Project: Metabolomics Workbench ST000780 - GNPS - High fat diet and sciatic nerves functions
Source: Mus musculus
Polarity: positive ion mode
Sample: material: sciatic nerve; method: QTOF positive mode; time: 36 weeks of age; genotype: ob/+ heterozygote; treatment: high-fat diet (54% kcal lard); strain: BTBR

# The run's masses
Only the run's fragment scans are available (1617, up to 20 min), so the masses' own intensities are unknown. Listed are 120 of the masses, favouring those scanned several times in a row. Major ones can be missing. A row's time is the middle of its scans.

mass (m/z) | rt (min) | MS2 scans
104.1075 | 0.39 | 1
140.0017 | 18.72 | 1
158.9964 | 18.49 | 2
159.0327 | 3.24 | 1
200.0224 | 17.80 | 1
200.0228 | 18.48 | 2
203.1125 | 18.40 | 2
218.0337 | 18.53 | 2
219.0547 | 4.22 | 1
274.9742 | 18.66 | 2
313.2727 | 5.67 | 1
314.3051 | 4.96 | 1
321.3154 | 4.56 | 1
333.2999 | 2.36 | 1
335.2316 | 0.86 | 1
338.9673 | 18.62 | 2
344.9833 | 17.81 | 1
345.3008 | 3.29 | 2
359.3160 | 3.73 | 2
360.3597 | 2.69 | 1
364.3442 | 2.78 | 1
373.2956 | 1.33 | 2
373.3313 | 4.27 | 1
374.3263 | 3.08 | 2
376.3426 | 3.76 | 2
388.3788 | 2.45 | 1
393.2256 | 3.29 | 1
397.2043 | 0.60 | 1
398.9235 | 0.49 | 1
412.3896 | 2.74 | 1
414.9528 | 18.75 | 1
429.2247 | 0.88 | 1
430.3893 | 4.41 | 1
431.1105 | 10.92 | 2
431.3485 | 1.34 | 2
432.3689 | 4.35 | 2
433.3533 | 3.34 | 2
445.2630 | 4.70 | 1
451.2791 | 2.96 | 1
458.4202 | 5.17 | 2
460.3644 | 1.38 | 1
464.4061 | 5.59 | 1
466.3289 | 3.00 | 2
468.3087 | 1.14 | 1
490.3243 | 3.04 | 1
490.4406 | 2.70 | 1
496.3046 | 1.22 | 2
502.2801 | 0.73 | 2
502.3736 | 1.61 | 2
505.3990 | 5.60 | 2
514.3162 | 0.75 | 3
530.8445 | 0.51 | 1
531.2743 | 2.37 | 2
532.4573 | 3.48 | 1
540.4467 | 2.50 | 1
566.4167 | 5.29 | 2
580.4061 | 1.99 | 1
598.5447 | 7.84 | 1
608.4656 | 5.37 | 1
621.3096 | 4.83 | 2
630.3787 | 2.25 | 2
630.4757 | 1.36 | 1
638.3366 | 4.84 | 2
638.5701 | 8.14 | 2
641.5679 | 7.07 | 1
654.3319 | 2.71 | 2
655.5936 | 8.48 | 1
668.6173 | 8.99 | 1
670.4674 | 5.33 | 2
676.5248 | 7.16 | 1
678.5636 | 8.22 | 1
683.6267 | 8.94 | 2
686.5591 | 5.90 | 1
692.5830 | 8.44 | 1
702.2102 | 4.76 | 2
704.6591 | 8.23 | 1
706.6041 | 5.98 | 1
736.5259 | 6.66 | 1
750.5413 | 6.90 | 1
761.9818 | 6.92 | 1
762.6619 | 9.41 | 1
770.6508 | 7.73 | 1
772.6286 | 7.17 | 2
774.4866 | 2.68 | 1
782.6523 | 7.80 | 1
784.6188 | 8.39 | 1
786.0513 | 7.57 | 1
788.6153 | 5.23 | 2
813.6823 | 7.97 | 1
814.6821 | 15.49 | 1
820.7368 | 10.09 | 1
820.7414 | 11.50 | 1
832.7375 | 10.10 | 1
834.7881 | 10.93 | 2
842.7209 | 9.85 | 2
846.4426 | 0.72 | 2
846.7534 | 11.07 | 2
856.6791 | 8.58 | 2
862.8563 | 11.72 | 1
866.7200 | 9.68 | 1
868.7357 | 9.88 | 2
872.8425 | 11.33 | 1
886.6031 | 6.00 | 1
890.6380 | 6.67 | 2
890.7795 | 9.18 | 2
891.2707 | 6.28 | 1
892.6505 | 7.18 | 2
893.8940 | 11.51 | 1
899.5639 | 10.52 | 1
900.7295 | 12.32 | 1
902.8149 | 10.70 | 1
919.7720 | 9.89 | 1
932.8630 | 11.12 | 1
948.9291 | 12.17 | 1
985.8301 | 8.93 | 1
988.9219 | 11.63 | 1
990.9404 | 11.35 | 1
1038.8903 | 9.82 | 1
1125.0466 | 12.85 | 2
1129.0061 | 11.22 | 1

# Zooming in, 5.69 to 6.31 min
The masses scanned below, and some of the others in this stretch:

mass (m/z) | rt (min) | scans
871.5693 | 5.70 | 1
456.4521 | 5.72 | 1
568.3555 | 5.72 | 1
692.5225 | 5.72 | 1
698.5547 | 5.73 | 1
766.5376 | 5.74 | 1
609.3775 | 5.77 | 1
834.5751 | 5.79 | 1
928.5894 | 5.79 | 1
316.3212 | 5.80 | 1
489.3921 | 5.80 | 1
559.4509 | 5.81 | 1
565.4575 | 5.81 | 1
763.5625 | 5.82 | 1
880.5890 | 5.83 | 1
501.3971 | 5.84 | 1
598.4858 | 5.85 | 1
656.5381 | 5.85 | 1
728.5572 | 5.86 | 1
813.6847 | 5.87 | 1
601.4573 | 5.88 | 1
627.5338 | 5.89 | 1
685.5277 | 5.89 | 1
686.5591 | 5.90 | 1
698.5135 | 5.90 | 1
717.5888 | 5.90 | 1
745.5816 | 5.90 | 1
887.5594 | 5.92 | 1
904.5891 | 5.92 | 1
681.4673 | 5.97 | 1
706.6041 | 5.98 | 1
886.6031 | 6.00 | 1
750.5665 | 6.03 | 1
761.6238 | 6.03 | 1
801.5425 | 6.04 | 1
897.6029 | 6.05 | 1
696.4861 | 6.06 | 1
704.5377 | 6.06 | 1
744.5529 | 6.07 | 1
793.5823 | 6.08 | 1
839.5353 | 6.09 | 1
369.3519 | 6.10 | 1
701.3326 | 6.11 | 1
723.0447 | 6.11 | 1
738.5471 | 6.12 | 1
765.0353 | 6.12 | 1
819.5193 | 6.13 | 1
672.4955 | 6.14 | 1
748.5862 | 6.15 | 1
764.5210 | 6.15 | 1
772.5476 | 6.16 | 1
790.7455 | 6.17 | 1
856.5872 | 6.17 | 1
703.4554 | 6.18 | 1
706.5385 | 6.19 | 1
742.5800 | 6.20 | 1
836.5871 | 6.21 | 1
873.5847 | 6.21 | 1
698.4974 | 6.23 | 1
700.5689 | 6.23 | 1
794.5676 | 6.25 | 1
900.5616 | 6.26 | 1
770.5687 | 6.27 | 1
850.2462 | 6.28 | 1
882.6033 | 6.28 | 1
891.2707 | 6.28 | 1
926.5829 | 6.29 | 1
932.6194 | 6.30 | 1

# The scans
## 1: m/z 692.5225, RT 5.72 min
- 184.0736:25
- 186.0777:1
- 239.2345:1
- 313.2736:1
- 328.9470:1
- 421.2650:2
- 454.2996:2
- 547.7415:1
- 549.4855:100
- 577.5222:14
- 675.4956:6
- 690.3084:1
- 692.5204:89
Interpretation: Composition C37H75NO8P+; not identified further.
Peak assignments:
  692.5204 C37H75NO8P+ (precursor)
  675.4956 C37H72O8P+ (loss of NH3)
  549.4855 C35H65O4+
  184.0736 C5H15NO4P+

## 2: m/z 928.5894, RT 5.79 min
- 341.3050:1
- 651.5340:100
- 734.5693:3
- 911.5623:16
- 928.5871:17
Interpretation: Tentatively the lipid PI 40:6 (C49H83O13P, [M+NH4]+).
Peak assignments:
  928.5871 C49H87NO13P+ (precursor)
  911.5623 C49H84O13P+ (loss of NH3)

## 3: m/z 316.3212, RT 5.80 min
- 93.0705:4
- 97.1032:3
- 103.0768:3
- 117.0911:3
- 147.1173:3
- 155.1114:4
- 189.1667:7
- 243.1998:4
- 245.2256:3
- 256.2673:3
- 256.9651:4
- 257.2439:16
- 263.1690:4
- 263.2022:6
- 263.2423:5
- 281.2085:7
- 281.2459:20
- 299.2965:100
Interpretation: Best ion formula, uncertain: C19H42NO2+. This scan alone may not settle the call.
Peak assignments:
  299.2965 C19H39O2+ (loss of NH3)

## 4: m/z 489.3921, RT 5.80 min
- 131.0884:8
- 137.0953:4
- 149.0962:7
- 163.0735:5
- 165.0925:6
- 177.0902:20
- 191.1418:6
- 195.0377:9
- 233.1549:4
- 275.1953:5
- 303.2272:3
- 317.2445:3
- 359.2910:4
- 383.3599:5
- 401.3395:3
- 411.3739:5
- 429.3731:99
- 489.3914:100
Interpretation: Composition C31H53O4+; not identified further. Class: Prenol lipids.
Peak assignments:
  489.3914 C31H53O4+ (precursor)
  429.3731 C29H49O2+ (loss of C2H4O2)
  233.1549 C15H21O2+
  177.0902 C11H13O2+
  165.0925 C10H13O2+
  149.0962 C10H13O+

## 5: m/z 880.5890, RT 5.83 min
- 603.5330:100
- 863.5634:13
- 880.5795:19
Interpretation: C45H87NO13P+; most likely C45H83O13P as [M+NH4]+. No structure assigned. Class: Glycerophospholipids.
Peak assignments:
  863.5634 C45H84O13P+ (loss of NH3)
  603.5330 C39H71O4+

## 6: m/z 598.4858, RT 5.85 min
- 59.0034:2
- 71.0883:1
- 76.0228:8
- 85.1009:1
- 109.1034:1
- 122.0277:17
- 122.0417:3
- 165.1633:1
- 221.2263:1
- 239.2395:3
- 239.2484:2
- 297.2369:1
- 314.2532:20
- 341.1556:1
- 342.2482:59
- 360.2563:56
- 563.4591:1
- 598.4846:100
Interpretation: Best ion formula, uncertain: C35H68NO4S+. Class: Carboxylic acids and derivatives.
Peak assignments:
  598.4846 C35H68NO4S+ (precursor)
  360.2563 C19H38NO3S+
  342.2482 C19H36NO2S+
  314.2532 C18H36NOS+
  122.0277 C3H8NO2S+
  76.0228 C2H6NS+
Ranked candidates for C35H67NO4S [M+H]+:
  2-[di(hexadecanoyl)amino]-3-sulfanylpropanoic acid, CCCCCCCCCCCCCCCC(=O)N(C(=O)CCCCCCCCCCCCCCC)C(CS)C(=O)O, p=0.24
  2-(hexadecanoylamino)-3-hexadecanoylsulfanylpropanoic acid, CCCCCCCCCCCCCCCC(=O)NC(CSC(=O)CCCCCCCCCCCCCCC)C(=O)O, p=0.13
  other, p=0.63

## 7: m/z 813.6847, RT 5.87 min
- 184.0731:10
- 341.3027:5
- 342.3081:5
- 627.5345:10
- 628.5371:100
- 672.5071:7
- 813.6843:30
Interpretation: Best ion formula, uncertain: C47H94N2O6P+.

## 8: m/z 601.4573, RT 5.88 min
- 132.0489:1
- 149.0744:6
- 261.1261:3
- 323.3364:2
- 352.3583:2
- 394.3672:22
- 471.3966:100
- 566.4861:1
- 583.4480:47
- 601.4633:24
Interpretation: C33H65N2O5S+; most likely C33H64N2O5S as [M+H]+. No structure assigned. Class: Fatty Acyls.
Peak assignments:
  601.4633 C33H65N2O5S+ (precursor)
  583.4480 C33H63N2O4S+ (loss of H2O)
  394.3672 C25H48NO2+
  149.0744 C5H13N2OS+
Ranked candidates for C33H64N2O5S [M+H]+:
  CCCCCCCCCCCCCCCCCCCCCC(=O)SCCNC(=O)CCNC(=O)C(O)C(C)(C)CO (in silico), p=0.19
  other, p=0.81

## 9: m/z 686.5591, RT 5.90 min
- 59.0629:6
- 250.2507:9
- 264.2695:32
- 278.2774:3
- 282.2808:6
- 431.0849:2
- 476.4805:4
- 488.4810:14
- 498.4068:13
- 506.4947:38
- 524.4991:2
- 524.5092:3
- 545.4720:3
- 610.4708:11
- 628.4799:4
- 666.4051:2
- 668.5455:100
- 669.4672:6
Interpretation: Tentatively the lipid HexCer 33:1;O2 (C39H75NO8, [M+H]+).
Peak assignments:
  668.5455 C39H74NO7+ (loss of H2O)
  628.4799 C35H66NO8+ (loss of C4H10)
  506.4947 C33H64NO2+ (loss of C6H12O6)
  488.4810 C33H62NO+ (loss of C6H14O7)
  282.2808 C18H36NO+
  264.2695 C18H34N+

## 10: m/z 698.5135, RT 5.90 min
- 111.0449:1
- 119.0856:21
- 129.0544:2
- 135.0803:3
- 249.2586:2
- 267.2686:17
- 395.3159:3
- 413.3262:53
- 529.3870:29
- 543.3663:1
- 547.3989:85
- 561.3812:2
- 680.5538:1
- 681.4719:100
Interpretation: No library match. Tentative formulas, best first: C39H73NO7P+ 0.17. Low-mass fragments fit 119.0856 C9H11+.

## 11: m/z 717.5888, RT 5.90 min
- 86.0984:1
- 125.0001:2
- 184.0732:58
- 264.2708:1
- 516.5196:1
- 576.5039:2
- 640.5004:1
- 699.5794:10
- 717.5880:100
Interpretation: sphingomyelin; SM 35:1;O2; C40H81N2O6P; [M+H]+. Only the total of carbons and double bonds is known.
Peak assignments:
  717.5880 C40H82N2O6P+ (precursor)
  699.5794 C40H80N2O5P+ (loss of H2O)
  184.0732 C5H15NO4P+

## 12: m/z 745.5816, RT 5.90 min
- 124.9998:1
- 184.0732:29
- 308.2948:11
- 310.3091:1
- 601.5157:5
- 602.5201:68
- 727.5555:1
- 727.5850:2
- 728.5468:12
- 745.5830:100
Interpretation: Tentatively the lipid SM 36:2;O3 (C41H82N2O7P, [M]+).
Peak assignments:
  745.5830 C41H82N2O7P+ (precursor)
  308.2948 C20H38NO+
  184.0732 C5H15NO4P+

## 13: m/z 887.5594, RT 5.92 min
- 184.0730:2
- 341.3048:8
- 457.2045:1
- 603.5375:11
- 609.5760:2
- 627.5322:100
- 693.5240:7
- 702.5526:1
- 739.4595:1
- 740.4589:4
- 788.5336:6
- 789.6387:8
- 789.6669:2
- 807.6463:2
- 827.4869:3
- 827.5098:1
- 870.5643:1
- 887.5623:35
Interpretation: Tentatively the lipid PI 38:4 (C47H83O13P, [M+H]+).
Peak assignments:
  887.5623 C47H84O13P+ (precursor)
  693.5240 C41H74O6P+ (loss of C6H10O7)
  603.5375 C39H71O4+
  341.3048 C21H41O3+

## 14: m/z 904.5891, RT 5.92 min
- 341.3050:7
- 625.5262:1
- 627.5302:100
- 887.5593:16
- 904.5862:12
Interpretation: Comes out with scan 13, and together they fit one molecule, C47H83O13P, as [M+H]+ there and [M+NH4]+ here. The ion is then C47H87NO13P+.
Peak assignments:
  904.5862 C47H87NO13P+ (precursor)
  341.3050 C21H41O3+

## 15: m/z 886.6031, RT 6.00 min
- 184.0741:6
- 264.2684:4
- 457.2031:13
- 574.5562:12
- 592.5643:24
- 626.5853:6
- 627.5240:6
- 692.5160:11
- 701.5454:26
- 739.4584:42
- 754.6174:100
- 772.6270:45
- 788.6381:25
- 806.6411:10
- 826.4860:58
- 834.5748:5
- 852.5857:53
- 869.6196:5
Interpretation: Probably SHexCer 40:1;O2, C46H89NO11S, as [M+Na]+.
Peak assignments:
  806.6411 C44H88NO11+ (loss of C2HNaS)
  788.6381 C46H87NNaO7+ (loss of H2O4S)
  692.5160 C37H74NO8S+ (loss of C9H15NaO3)
  627.5240 C37H71O7+
  626.5853 C40H77NNaO2+

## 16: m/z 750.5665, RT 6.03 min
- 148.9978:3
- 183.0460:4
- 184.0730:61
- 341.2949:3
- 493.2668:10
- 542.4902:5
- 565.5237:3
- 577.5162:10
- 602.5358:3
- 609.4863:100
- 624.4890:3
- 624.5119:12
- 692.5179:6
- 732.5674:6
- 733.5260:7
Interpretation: Best ion formula, uncertain: C40H81NO9P+.
Peak assignments:
  624.5119 C37H71NO4P+
  609.4863 C33H70O7P+ (loss of C7H11NO2)
  184.0730 C5H15NO4P+

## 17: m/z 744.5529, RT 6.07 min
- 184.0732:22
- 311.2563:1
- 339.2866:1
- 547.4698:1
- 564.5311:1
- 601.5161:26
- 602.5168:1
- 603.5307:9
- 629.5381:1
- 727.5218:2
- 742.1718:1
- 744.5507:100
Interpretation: Best ion formula, uncertain: C41H79NO8P+. Class: Glycerophospholipids.
Peak assignments:
  744.5507 C41H79NO8P+ (precursor)
  547.4698 C35H63O4+ (loss of C6H16NO4P)
  184.0732 C5H15NO4P+

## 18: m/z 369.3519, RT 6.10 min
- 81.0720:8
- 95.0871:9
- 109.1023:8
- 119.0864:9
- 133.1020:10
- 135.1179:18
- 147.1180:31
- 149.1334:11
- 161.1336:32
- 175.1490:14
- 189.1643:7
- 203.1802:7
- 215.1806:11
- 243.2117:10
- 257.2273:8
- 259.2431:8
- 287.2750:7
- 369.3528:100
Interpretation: Composition C27H45+; not identified further. Class: Steroids and steroid derivatives.
Peak assignments:
  369.3528 C27H45+ (precursor)
  287.2750 C21H35+ (loss of C6H10)
  259.2431 C19H31+ (loss of C8H14)
  257.2273 C19H29+ (loss of C8H16)
  243.2117 C18H27+ (loss of C9H18)
  215.1806 C16H23+ (loss of C11H22)
  203.1802 C15H23+ (loss of C12H22)
  189.1643 C14H21+ (loss of C13H24)
  175.1490 C13H19+ (loss of C14H26)
  161.1336 C12H17+
  149.1334 C11H17+
  147.1180 C11H15+
  135.1179 C10H15+
  133.1020 C10H13+
  119.0864 C9H11+
  109.1023 C8H13+

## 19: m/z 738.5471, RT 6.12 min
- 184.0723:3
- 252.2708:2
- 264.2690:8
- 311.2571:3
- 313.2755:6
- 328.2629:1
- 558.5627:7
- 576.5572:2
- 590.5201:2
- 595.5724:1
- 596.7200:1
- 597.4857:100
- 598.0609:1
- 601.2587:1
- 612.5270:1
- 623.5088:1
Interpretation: Tentatively the lipid HexCer 34:1;O3 (C40H77NO9, [M+Na]+). Another ion of the same compound would help confirm this.
Peak assignments:
  313.2755 C19H37O3+
  264.2690 C18H34N+

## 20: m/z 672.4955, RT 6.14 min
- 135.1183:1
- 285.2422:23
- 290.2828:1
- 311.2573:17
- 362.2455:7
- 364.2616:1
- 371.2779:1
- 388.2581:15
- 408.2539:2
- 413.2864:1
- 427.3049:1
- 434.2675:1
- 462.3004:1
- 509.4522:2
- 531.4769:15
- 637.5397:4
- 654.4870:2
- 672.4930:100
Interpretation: Tentatively the lipid PE O-32:3 (C37H70NO7P, [M+H]+).
Peak assignments:
  672.4930 C37H71NO7P+ (precursor)
  654.4870 C37H69NO6P+ (loss of H2O)
  531.4769 C35H63O3+ (loss of C2H8NO4P)
  434.2675 C21H41NO6P+
  408.2539 C19H39NO6P+
  362.2455 C18H37NO4P+
  311.2573 C19H35O3+
  290.2828 C20H36N+
  285.2422 C17H33O3+

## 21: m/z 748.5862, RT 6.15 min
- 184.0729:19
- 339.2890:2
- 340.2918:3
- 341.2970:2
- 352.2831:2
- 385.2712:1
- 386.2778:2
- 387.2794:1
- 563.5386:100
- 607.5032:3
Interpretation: Best ion formula, uncertain: C41H83NO8P+. Class: Glycerophospholipids.
Peak assignments:
  563.5386 C37H71O3+ (loss of C4H12NO5P)
  184.0729 C5H15NO4P+

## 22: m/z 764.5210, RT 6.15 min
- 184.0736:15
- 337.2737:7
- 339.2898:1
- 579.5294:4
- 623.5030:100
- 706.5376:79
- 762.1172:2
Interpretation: Composition C43H75NO8P+; not identified further.

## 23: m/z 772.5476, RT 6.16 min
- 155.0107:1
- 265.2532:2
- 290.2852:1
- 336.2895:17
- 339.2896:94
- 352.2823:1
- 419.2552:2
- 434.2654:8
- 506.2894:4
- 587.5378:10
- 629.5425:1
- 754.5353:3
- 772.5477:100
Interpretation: Tentatively the lipid PS O-36:3 (C42H78NO9P, [M+H]+).
Peak assignments:
  772.5477 C42H79NO9P+ (precursor)
  587.5378 C39H71O3+ (loss of C3H8NO6P)
  506.2894 C24H45NO8P+
  434.2654 C21H41NO6P+
  339.2896 C21H39O3+
  336.2895 C21H38NO2+

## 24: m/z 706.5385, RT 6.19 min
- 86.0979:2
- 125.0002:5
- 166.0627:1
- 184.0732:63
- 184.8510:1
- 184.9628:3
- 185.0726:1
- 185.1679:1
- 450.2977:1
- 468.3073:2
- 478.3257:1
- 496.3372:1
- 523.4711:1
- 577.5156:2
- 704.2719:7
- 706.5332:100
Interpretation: [M+H]+ of PC 30:0, C38H76NO8P (rule-based lipid annotation). Only the total of carbons and double bonds is known.
Peak assignments:
  706.5332 C38H77NO8P+ (precursor)
  184.0732 C5H15NO4P+
  125.0002 C2H6O4P+

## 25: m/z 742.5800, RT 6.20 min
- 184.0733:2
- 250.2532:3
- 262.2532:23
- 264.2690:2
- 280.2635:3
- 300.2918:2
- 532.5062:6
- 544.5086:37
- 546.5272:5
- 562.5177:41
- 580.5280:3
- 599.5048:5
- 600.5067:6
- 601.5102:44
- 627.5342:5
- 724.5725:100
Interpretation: C42H80NO9+; most likely C42H79NO9 as [M+H]+. No structure assigned. Class: Sphingolipids.
Peak assignments:
  724.5725 C42H78NO8+ (loss of H2O)
  627.5342 C41H71O4+
  599.5048 C39H67O4+
  562.5177 C36H68NO3+ (loss of C6H12O6)
  546.5272 C36H68NO2+ (loss of C6H12O7)
  544.5086 C36H66NO2+ (loss of C6H14O7)
  532.5062 C35H66NO2+
  262.2532 C18H32N+

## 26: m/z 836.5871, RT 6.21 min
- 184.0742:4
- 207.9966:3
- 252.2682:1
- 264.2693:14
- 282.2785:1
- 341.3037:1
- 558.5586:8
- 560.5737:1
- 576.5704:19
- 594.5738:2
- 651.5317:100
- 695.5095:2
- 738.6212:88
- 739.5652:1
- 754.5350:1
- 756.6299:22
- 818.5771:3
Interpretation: [M+H]+ of SHexCer 38:1;O2, C44H85NO11S.
Peak assignments:
  738.6212 C44H84NO7+ (loss of H2O4S)
  651.5317 C43H71O4+
  576.5704 C38H74NO2+
  558.5586 C38H72NO+
  264.2693 C18H34N+

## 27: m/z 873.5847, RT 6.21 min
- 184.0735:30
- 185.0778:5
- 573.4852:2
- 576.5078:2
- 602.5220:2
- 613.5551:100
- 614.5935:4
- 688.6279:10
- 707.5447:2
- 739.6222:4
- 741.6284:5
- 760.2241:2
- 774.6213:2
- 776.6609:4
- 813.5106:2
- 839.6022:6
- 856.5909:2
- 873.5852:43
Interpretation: Best ion formula, uncertain: C47H86O12P+. Another ion of the same compound would help confirm this.
Peak assignments:
  873.5852 C47H86O12P+ (precursor)
  741.6284 C44H85O8+ (loss of C3HO4P)
  613.5551 C41H73O3+

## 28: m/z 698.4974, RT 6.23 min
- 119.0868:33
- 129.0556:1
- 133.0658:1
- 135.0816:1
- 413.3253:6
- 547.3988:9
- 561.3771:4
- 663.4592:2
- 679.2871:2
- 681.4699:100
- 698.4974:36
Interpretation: Best ion formula, uncertain: C42H68NO7+.
Peak assignments:
  698.4974 C42H68NO7+ (precursor)
  681.4699 C42H65O7+ (loss of NH3)
  561.3771 C33H53O7+ (loss of C9H15N)
  547.3988 C33H55O6+ (loss of C9H13NO)
  413.3253 C24H45O5+
  119.0868 C9H11+
Ranked candidates for C42H64O7 [M+NH4]+:
  CCCCCCCCCCCCCCCCCC(=O)OCC(O)C1OC(c2ccc(C)c(C)c2)OC2COC(c3ccc(C)c(C)c3)OC21, p=0.14
  other, p=0.86

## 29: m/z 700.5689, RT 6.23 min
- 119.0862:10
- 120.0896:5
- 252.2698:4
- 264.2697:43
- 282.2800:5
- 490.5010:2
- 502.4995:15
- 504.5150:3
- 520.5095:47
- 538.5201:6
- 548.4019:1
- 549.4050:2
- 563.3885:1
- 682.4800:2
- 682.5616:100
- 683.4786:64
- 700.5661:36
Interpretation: Level 3: HexCer 18:1;O2/16:0 | C40H77NO8 | [M+H]+.
Peak assignments:
  700.5661 C40H78NO8+ (precursor)
  682.5616 C40H76NO7+ (loss of H2O)
  538.5201 C34H68NO3+ (loss of C6H10O5)
  520.5095 C34H66NO2+ (loss of C6H12O6)
  502.4995 C34H64NO+ (loss of C6H14O7)
  282.2800 C18H36NO+
  264.2697 C18H34N+
  119.0862 C9H11+

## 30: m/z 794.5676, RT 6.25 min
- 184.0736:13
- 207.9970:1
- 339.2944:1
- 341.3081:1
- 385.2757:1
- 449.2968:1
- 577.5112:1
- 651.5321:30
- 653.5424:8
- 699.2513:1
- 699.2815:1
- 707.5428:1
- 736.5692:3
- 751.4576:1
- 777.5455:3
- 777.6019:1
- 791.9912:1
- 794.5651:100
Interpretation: Composition C45H81NO8P+; not identified further. Class: Glycerophospholipids.
Peak assignments:
  794.5651 C45H81NO8P+ (precursor)
  777.5455 C45H78O8P+ (loss of NH3)
  184.0736 C5H15NO4P+

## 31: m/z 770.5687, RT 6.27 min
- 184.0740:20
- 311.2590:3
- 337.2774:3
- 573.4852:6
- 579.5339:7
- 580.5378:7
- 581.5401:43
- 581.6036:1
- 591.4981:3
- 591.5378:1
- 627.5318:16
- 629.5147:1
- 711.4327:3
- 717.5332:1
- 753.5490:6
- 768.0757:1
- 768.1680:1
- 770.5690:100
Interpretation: Best ion formula, uncertain: C43H81NO8P+. This scan alone may not settle the call.
Peak assignments:
  770.5690 C43H81NO8P+ (precursor)
  753.5490 C43H78O8P+ (loss of NH3)
  591.4981 C37H67O5+ (loss of C6H14NO3P)
  579.5339 C37H71O4+ (loss of C6H10NO4P)
  311.2590 C19H35O3+
  184.0740 C5H15NO4P+

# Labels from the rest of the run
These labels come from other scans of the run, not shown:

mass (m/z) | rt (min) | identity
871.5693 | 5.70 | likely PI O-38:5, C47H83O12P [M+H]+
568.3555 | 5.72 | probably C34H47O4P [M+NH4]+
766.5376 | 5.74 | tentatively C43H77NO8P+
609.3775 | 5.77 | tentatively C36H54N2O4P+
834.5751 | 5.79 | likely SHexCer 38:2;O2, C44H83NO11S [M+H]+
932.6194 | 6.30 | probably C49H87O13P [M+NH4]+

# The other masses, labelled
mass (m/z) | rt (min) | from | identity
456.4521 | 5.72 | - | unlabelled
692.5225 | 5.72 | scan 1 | C37H75NO8P+
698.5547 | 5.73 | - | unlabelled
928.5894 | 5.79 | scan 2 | tentatively PI 40:6, C49H83O13P [M+NH4]+
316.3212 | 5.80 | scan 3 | tentatively C19H42NO2+
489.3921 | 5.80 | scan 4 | C31H53O4+
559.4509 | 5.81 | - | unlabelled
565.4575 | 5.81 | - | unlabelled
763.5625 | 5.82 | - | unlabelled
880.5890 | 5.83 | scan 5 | probably C45H83O13P [M+NH4]+
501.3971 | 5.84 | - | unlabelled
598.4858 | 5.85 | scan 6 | tentatively C35H68NO4S+
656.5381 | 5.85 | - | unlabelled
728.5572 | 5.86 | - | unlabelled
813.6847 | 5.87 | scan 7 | tentatively C47H94N2O6P+
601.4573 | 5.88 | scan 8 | probably C33H64N2O5S [M+H]+
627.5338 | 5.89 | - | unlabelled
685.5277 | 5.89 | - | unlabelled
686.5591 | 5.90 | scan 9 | tentatively HexCer 33:1;O2, C39H75NO8 [M+H]+
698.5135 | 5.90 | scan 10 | unlabelled
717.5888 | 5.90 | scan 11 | SM 35:1;O2, C40H81N2O6P [M+H]+
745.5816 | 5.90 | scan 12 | tentatively SM 36:2;O3, C41H82N2O7P [M]+
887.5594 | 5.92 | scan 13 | tentatively PI 38:4, C47H83O13P [M+H]+
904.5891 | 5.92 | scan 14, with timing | probably [M+NH4]+ of the molecule that gives 887.5594 (tentatively PI 38:4)
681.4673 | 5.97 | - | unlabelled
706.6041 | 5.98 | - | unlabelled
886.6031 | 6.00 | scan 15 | likely SHexCer 40:1;O2, C46H89NO11S [M+Na]+
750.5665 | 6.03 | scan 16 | tentatively C40H81NO9P+
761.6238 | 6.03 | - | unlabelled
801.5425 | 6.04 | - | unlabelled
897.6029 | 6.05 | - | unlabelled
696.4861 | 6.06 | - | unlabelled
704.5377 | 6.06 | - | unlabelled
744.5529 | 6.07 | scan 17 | tentatively C41H79NO8P+
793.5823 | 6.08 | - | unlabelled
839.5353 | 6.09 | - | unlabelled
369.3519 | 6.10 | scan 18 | C27H45+
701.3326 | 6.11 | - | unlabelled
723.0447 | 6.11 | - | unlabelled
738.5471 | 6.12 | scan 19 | tentatively HexCer 34:1;O3, C40H77NO9 [M+Na]+
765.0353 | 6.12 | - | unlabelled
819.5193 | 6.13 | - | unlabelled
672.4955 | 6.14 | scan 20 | tentatively PE O-32:3, C37H70NO7P [M+H]+
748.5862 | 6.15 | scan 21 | tentatively C41H83NO8P+
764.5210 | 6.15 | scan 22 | probably C43H75NO8P+
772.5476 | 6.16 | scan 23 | tentatively PS O-36:3, C42H78NO9P [M+H]+
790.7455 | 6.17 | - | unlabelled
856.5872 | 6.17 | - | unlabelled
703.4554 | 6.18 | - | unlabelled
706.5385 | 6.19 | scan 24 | PC 30:0, C38H76NO8P [M+H]+
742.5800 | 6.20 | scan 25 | probably C42H79NO9 [M+H]+
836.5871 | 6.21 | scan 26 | SHexCer 38:1;O2, C44H85NO11S [M+H]+
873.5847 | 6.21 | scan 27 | tentatively C47H86O12P+
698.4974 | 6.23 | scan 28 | tentatively C42H68NO7+
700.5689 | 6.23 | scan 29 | HexCer 18:1;O2/16:0, C40H77NO8 [M+H]+
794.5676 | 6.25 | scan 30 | C45H81NO8P+
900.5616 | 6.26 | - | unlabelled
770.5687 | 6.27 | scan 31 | tentatively C43H81NO8P+
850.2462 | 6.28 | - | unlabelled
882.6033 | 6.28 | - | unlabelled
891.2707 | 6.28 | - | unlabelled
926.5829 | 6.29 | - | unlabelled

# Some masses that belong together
- At 5.92 min, 2 masses probably come from one molecule, tentatively PI 38:4 (C47H83O13P): 887.5594 [M+H]+ and 904.5891 [M+NH4]+.